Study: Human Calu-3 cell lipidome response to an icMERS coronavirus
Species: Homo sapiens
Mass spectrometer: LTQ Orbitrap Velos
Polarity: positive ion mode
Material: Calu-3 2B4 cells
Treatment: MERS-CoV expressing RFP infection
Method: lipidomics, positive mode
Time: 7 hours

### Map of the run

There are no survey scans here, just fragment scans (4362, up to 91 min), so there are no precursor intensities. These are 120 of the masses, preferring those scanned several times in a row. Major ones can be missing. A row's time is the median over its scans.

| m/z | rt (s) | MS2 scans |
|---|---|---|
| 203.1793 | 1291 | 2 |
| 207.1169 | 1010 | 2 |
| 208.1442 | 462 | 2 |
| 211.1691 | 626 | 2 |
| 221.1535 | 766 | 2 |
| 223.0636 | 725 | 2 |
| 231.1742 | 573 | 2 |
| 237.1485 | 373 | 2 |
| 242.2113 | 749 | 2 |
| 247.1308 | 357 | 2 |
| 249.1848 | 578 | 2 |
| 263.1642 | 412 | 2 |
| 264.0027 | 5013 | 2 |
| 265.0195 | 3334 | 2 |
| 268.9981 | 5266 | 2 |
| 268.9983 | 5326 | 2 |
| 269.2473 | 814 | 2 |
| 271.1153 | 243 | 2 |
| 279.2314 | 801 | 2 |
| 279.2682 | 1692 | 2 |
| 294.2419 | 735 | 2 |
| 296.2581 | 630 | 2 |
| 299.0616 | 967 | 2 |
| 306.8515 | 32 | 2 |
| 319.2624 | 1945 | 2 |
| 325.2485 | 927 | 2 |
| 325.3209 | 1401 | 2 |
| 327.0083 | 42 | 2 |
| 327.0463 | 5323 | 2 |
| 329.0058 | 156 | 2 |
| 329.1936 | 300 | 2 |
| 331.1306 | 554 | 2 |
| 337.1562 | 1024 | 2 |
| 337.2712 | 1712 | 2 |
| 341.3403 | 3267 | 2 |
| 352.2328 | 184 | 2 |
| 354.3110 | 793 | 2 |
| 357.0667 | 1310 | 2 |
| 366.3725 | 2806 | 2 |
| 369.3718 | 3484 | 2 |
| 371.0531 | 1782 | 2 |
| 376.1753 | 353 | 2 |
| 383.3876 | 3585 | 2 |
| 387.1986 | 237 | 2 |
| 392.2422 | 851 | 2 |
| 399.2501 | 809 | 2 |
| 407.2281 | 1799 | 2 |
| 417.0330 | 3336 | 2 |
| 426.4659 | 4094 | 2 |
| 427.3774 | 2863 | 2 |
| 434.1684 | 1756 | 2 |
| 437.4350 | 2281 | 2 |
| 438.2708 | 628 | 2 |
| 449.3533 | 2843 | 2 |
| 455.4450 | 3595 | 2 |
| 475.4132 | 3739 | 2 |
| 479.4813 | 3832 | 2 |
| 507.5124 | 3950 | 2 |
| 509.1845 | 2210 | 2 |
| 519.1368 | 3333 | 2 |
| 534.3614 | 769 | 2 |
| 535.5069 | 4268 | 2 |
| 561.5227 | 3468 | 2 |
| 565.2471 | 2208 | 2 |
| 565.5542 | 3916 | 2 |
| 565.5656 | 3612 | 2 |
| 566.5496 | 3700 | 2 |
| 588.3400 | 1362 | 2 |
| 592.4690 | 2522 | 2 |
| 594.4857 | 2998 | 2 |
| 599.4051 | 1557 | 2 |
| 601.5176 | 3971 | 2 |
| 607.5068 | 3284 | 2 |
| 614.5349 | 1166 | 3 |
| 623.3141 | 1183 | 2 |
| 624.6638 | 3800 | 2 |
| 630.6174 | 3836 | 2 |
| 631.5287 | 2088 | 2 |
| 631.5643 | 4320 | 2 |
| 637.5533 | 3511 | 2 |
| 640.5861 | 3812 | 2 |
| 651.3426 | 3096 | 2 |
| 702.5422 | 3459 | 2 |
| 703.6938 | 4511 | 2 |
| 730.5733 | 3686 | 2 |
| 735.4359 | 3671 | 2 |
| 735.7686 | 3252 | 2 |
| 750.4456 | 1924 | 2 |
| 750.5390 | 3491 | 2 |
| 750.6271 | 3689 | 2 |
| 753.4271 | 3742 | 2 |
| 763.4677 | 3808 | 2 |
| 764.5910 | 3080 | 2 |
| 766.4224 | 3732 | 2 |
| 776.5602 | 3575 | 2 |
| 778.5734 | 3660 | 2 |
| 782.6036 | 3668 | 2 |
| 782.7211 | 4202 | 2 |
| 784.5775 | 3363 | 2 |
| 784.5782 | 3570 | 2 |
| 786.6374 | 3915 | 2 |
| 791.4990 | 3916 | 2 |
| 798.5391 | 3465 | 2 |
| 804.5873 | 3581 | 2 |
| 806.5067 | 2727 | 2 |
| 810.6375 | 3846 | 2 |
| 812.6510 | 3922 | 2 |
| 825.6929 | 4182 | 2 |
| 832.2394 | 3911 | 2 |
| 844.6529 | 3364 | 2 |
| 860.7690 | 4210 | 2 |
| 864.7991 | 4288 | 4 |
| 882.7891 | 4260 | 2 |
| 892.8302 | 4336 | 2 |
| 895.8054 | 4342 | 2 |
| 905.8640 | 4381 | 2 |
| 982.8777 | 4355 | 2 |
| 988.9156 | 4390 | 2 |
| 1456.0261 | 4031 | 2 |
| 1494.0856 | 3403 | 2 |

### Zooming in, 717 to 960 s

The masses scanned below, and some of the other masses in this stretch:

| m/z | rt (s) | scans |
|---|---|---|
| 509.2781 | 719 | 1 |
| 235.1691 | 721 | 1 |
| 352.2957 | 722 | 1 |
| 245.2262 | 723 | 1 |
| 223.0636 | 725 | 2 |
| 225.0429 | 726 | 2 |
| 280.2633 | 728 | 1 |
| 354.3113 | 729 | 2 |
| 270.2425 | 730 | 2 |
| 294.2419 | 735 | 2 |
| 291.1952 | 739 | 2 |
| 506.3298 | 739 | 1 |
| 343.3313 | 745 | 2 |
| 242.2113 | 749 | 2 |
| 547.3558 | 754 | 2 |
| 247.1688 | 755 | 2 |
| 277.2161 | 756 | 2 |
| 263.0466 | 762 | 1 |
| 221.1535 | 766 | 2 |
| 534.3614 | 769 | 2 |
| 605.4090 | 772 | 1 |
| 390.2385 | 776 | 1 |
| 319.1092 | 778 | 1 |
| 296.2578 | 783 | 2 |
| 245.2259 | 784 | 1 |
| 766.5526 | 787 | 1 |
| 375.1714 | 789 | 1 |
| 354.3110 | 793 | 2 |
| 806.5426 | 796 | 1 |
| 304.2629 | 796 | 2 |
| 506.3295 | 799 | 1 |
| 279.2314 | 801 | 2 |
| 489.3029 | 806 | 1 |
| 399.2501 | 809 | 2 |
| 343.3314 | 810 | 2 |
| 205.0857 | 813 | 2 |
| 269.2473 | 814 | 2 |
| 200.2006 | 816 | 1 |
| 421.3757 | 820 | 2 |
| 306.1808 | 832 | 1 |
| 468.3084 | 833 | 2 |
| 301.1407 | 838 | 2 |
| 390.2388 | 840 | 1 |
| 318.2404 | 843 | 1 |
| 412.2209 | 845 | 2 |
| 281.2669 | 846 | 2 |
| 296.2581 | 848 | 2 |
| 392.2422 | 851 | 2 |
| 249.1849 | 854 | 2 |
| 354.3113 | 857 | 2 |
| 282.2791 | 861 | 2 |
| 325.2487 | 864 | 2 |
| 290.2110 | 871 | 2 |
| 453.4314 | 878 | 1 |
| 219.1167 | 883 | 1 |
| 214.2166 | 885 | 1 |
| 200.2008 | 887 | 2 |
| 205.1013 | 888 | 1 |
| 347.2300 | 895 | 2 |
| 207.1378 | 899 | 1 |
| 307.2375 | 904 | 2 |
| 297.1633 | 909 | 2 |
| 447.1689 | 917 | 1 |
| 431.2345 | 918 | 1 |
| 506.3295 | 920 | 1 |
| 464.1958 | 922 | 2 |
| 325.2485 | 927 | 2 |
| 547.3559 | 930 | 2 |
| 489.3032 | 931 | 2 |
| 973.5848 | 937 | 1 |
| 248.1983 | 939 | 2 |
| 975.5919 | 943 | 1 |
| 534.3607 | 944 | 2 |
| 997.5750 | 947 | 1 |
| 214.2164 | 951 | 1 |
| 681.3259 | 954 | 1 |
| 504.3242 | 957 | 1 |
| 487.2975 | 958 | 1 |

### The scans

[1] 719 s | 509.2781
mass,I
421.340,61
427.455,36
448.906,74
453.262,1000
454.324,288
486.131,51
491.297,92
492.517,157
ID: Best ion formula, uncertain: C29H43NaO4P+. Another ion of the same compound would help confirm this.

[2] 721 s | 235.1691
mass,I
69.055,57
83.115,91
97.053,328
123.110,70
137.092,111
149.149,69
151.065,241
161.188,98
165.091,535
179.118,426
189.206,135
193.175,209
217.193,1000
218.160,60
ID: The ion is C15H23O2+. This scan alone may not settle the call. Some main peaks are unassigned, so the spectrum may be mixed.

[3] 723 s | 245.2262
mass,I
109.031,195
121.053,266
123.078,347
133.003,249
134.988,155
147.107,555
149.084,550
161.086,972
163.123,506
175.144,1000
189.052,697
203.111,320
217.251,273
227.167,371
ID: The ion is C18H29+. This scan alone may not settle the call. Some main peaks are unassigned, so the spectrum may be mixed.

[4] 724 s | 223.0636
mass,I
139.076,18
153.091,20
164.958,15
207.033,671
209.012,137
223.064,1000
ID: Reads as siloxane background ion. (p = 0.95)

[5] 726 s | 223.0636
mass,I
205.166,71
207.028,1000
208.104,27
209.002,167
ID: Reads as siloxane background ion. This scan alone may not settle the call. (p = 0.93)

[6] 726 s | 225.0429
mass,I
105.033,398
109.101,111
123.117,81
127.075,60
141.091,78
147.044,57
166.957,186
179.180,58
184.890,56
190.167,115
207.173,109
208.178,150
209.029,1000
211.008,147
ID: By mass alone: 127.075 C7H11O2+.

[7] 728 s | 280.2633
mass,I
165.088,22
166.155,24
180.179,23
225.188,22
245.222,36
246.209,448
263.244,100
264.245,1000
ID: The ion is C18H34NO+. This scan alone may not settle the call. (p = 0.98)

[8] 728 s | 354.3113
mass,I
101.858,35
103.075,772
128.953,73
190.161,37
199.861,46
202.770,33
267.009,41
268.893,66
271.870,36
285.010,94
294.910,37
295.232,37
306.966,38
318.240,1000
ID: Reads as siloxane background ion. This scan alone may not settle the call. (p = 0.93)

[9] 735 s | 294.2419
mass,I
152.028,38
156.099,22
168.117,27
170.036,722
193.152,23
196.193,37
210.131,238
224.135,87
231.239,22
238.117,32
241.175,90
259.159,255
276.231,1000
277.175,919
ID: The ion is C18H32NO2+. This scan alone may not settle the call. Some main peaks are unassigned, so the spectrum may be mixed.

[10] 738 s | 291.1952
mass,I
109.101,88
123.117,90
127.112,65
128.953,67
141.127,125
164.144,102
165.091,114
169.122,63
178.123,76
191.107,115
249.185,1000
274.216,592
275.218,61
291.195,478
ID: Likely formula C18H26O3 ([M+H]+, ion C18H27O3+). This scan alone may not settle the call. (p = 0.75)

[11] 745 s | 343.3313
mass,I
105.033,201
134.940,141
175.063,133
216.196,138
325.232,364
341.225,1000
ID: Best ion formula, uncertain: C20H43N2O2+. This scan alone may not settle the call.

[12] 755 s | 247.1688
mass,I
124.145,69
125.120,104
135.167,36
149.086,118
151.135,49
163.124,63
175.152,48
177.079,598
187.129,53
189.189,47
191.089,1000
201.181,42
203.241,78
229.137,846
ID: The ion is C16H23O2+. This scan alone may not settle the call. Some main peaks are unassigned, so the spectrum may be mixed.

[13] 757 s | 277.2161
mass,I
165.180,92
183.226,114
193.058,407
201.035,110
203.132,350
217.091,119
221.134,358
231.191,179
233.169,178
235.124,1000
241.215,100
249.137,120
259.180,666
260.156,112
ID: Best ion formula, uncertain: C18H29O2+. This scan alone may not settle the call. Some main peaks are unassigned, so the spectrum may be mixed.

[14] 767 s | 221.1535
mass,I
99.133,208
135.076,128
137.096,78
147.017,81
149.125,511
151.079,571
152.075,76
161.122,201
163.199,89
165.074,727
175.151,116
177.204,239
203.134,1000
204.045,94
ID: The ion is C14H21O2+. This scan alone may not settle the call. Some main peaks are unassigned, so the spectrum may be mixed.

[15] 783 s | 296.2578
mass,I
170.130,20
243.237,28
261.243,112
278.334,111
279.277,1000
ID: The ion is C18H34NO2+. This scan alone may not settle the call. Some main peaks are unassigned, so the spectrum may be mixed.

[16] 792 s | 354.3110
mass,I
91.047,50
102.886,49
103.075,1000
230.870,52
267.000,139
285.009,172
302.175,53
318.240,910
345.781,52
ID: Reads as siloxane background ion. This scan alone may not settle the call. (p = 0.93)

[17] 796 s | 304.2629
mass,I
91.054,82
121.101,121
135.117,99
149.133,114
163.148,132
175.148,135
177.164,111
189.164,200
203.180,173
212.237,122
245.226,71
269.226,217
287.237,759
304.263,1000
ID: Likely formula C20H33NO ([M+H]+, ion C20H34NO+). (p = 0.96)

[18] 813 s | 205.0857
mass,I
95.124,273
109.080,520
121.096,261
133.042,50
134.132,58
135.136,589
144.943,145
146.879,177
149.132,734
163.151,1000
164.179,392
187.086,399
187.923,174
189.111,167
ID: The ion is C12H13O3+. This scan alone may not settle the call. Some main peaks are unassigned, so the spectrum may be mixed.

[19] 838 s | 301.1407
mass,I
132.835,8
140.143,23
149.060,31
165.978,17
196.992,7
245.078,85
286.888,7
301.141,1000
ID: Fragments: 245.078 C12H14NaO4+, 149.060 C9H9O2+. Best ion formula, uncertain: C16H22NaO4+. (p = 0.89)

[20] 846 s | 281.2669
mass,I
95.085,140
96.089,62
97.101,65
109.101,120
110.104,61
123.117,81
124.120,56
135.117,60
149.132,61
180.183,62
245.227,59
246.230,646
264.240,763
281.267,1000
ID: The ion is C18H34NO+. What was isolated is the M+1 isotope of that ion.

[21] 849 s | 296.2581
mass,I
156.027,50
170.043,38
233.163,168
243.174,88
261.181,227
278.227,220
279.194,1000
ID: The ion is C18H34NO2+. This scan alone may not settle the call. Some main peaks are unassigned, so the spectrum may be mixed.

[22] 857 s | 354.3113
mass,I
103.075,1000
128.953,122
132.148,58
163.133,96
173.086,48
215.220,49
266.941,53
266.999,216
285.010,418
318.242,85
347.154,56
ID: Reads as siloxane background ion. (p = 0.95)

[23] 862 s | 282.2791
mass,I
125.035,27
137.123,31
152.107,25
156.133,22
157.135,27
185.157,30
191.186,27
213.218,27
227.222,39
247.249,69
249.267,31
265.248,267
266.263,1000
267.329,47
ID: Best ion formula, uncertain: C18H36NO+.

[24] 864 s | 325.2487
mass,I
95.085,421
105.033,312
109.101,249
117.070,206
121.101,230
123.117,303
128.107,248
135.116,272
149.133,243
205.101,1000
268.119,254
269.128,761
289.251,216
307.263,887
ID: Best ion formula, uncertain: C18H33N2O3+. This scan alone may not settle the call. (p = 0.78)

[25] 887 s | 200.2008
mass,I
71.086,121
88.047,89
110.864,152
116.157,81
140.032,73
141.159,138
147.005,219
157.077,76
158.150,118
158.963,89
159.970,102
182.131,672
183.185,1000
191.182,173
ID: Best ion formula, uncertain: C12H26NO+. Some main peaks are unassigned, so the spectrum may be mixed.

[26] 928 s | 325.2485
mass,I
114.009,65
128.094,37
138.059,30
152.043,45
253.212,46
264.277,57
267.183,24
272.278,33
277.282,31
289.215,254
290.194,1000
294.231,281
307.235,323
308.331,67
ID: Best ion formula, uncertain: C18H33N2O3+. This scan alone may not settle the call. Some main peaks are unassigned, so the spectrum may be mixed.

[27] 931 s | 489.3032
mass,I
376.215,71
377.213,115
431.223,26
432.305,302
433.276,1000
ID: Best ion formula, uncertain: C29H44O4P+. What was isolated is the M+2 isotope of that ion.

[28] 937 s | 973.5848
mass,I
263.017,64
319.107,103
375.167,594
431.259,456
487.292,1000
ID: Best ion formula, uncertain: C58H87O8P2+. This scan alone may not settle the call.

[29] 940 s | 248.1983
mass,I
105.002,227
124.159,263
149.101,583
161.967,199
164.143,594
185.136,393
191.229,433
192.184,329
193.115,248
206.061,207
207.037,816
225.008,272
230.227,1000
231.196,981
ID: The ion is C14H27NNaO+. Another ion of the same compound would help confirm this.

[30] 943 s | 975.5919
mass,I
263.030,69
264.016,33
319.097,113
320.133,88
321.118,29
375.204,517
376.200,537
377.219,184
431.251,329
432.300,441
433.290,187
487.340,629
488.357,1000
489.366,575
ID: Best ion formula, uncertain: C58H87O8P2+. What was isolated is the M+2 isotope of that ion. (p = 0.66)

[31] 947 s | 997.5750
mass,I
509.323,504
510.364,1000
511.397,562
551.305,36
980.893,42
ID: Best ion formula, uncertain: C52H87N2O12S2+. What was isolated is the M+2 isotope of that ion. (p = 0.66)

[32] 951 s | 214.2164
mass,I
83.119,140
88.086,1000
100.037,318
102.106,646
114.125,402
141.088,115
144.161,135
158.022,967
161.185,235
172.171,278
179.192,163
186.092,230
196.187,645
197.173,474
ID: Mass differences fit C3H6 to 172.171.

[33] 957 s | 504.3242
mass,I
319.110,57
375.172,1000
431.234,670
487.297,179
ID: Fragment formulas: 431.234 C25H36O4P+, 375.172 C21H28O4P+. Best ion formula, uncertain: C29H47NO4P+. (p = 0.59).
Structure candidates for C29H43O4P [M+NH4]+, most likely first:
- CC(C)(C)c1cc2c(c(C(C)(C)C)c1)OP(=O)(O)Oc1c(cc(C(C)(C)C)cc1C(C)(C)C)C2, p=0.47
- other, p=0.53

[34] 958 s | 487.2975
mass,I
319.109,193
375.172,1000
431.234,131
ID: Tentatively CC(C)(C)c1cc2c(c(C(C)(C)C)c1)OP(=O)(O)Oc1c(cc(C(C)(C)C)cc1C(C)(C)C)C2 (C29H43O4P, [M+H]+). (p = 0.54).
Structure candidates for C29H43O4P [M+H]+, most likely first:
- CC(C)(C)c1cc2c(c(C(C)(C)C)c1)OP(=O)(O)Oc1c(cc(C(C)(C)C)cc1C(C)(C)C)C2, p=0.54
- CC(C)(C)c1ccc2c(C(C)(C)C)c1Cc1c(C(C)(C)C)ccc(c1C(C)(C)C)OP(=O)(O)O2, p=0.04
- COP1(=O)Oc2c(cc(C(C)(C)C)cc2C(C)(C)C)-c2cc(C(C)(C)C)cc(C(C)(C)C)c2O1, p=0.04
- CC(C)(C)c1cc2c(c(C(C)(C)C)c1)Cc1c(cc(C(C)(C)C)cc1C(C)(C)C)OP(=O)(O)O2, p=0.04
- other, p=0.34

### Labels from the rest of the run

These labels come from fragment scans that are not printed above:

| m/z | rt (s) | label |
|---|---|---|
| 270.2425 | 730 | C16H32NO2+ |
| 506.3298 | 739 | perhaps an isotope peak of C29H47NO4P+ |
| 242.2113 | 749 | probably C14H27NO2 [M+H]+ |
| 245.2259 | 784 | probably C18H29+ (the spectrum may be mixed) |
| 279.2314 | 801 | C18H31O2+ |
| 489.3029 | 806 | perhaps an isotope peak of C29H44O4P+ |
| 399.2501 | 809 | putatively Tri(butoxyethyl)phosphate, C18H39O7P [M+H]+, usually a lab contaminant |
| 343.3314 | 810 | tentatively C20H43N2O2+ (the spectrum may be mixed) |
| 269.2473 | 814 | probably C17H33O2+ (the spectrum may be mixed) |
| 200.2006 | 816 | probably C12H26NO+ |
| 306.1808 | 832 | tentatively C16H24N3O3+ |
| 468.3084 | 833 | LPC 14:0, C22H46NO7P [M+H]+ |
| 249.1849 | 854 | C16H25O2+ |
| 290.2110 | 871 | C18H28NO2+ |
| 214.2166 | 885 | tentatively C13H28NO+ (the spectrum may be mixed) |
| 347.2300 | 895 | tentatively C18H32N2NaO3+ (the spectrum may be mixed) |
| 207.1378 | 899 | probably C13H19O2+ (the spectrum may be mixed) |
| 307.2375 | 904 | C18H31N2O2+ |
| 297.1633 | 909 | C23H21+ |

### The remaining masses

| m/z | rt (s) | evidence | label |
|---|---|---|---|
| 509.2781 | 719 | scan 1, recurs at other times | tentatively C29H43NaO4P+ (perhaps background, or a peak's tail) |
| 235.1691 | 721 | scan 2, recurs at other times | probably C15H23O2+ (the spectrum may be mixed) (perhaps background, or a peak's tail) |
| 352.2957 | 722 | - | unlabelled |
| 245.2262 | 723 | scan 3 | probably C18H29+ (the spectrum may be mixed) |
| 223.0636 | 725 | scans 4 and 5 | probably a siloxane background ion |
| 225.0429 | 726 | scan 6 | unlabelled |
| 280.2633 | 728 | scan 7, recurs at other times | probably C18H34NO+ (perhaps background, or a peak's tail) |
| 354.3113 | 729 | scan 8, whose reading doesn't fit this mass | unlabelled |
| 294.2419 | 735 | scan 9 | probably C18H32NO2+ (the spectrum may be mixed) |
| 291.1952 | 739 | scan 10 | probably C18H26O3 [M+H]+ |
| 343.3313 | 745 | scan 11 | tentatively C20H43N2O2+ |
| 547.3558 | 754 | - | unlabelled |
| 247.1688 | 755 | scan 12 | probably C16H23O2+ (the spectrum may be mixed) |
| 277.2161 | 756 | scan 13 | tentatively C18H29O2+ (the spectrum may be mixed) |
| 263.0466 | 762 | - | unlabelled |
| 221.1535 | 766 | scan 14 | probably C14H21O2+ (the spectrum may be mixed) |
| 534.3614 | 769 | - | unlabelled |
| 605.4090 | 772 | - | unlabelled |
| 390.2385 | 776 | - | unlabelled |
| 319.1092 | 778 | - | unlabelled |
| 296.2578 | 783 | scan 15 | probably C18H34NO2+ (the spectrum may be mixed) |
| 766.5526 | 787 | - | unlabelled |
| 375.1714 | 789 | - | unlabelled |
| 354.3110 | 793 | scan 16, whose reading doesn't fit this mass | unlabelled |
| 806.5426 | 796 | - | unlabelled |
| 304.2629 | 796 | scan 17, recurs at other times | probably C20H33NO [M+H]+ (perhaps background, or a peak's tail) |
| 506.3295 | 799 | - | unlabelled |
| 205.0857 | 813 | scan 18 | probably C12H13O3+ (the spectrum may be mixed) |
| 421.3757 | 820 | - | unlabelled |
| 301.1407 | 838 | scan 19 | tentatively C16H22NaO4+ |
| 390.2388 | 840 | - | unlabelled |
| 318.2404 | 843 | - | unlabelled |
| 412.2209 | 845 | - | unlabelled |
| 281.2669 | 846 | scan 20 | perhaps an isotope peak of C18H34NO+ |
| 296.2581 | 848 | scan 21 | probably C18H34NO2+ (the spectrum may be mixed) |
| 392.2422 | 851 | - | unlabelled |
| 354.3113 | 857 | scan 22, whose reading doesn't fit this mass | unlabelled |
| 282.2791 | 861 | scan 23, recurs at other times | tentatively C18H36NO+ (perhaps background, or a peak's tail) |
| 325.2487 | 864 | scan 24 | tentatively C18H33N2O3+ |
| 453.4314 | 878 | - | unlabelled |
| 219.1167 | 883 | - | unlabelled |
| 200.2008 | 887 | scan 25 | tentatively C12H26NO+ (the spectrum may be mixed) |
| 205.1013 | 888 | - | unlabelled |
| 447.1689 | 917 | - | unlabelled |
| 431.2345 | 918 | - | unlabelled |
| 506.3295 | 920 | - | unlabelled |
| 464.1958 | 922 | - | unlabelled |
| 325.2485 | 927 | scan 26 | tentatively C18H33N2O3+ (the spectrum may be mixed) |
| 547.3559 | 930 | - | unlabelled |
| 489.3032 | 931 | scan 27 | perhaps an isotope peak of C29H44O4P+ |
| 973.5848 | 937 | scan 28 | tentatively C58H87O8P2+ |
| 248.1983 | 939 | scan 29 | probably C14H27NNaO+ |
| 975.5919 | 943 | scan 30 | perhaps an isotope peak of C58H87O8P2+ |
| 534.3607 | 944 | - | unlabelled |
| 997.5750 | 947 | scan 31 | perhaps an isotope peak of C52H87N2O12S2+ |
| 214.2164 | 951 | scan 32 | unlabelled |
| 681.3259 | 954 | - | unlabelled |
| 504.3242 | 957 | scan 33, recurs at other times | tentatively C29H47NO4P+ (perhaps background, or a peak's tail) |
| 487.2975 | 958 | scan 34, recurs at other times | tentatively CC(C)(C)c1cc2c(c(C(C)(C)C)c1)OP(=O)(O)Oc1c(cc(C(C)(C)C)cc1C(C)(C)C)C2, C29H43O4P [M+H]+, usually a lab contaminant (perhaps background, or a peak's tail) |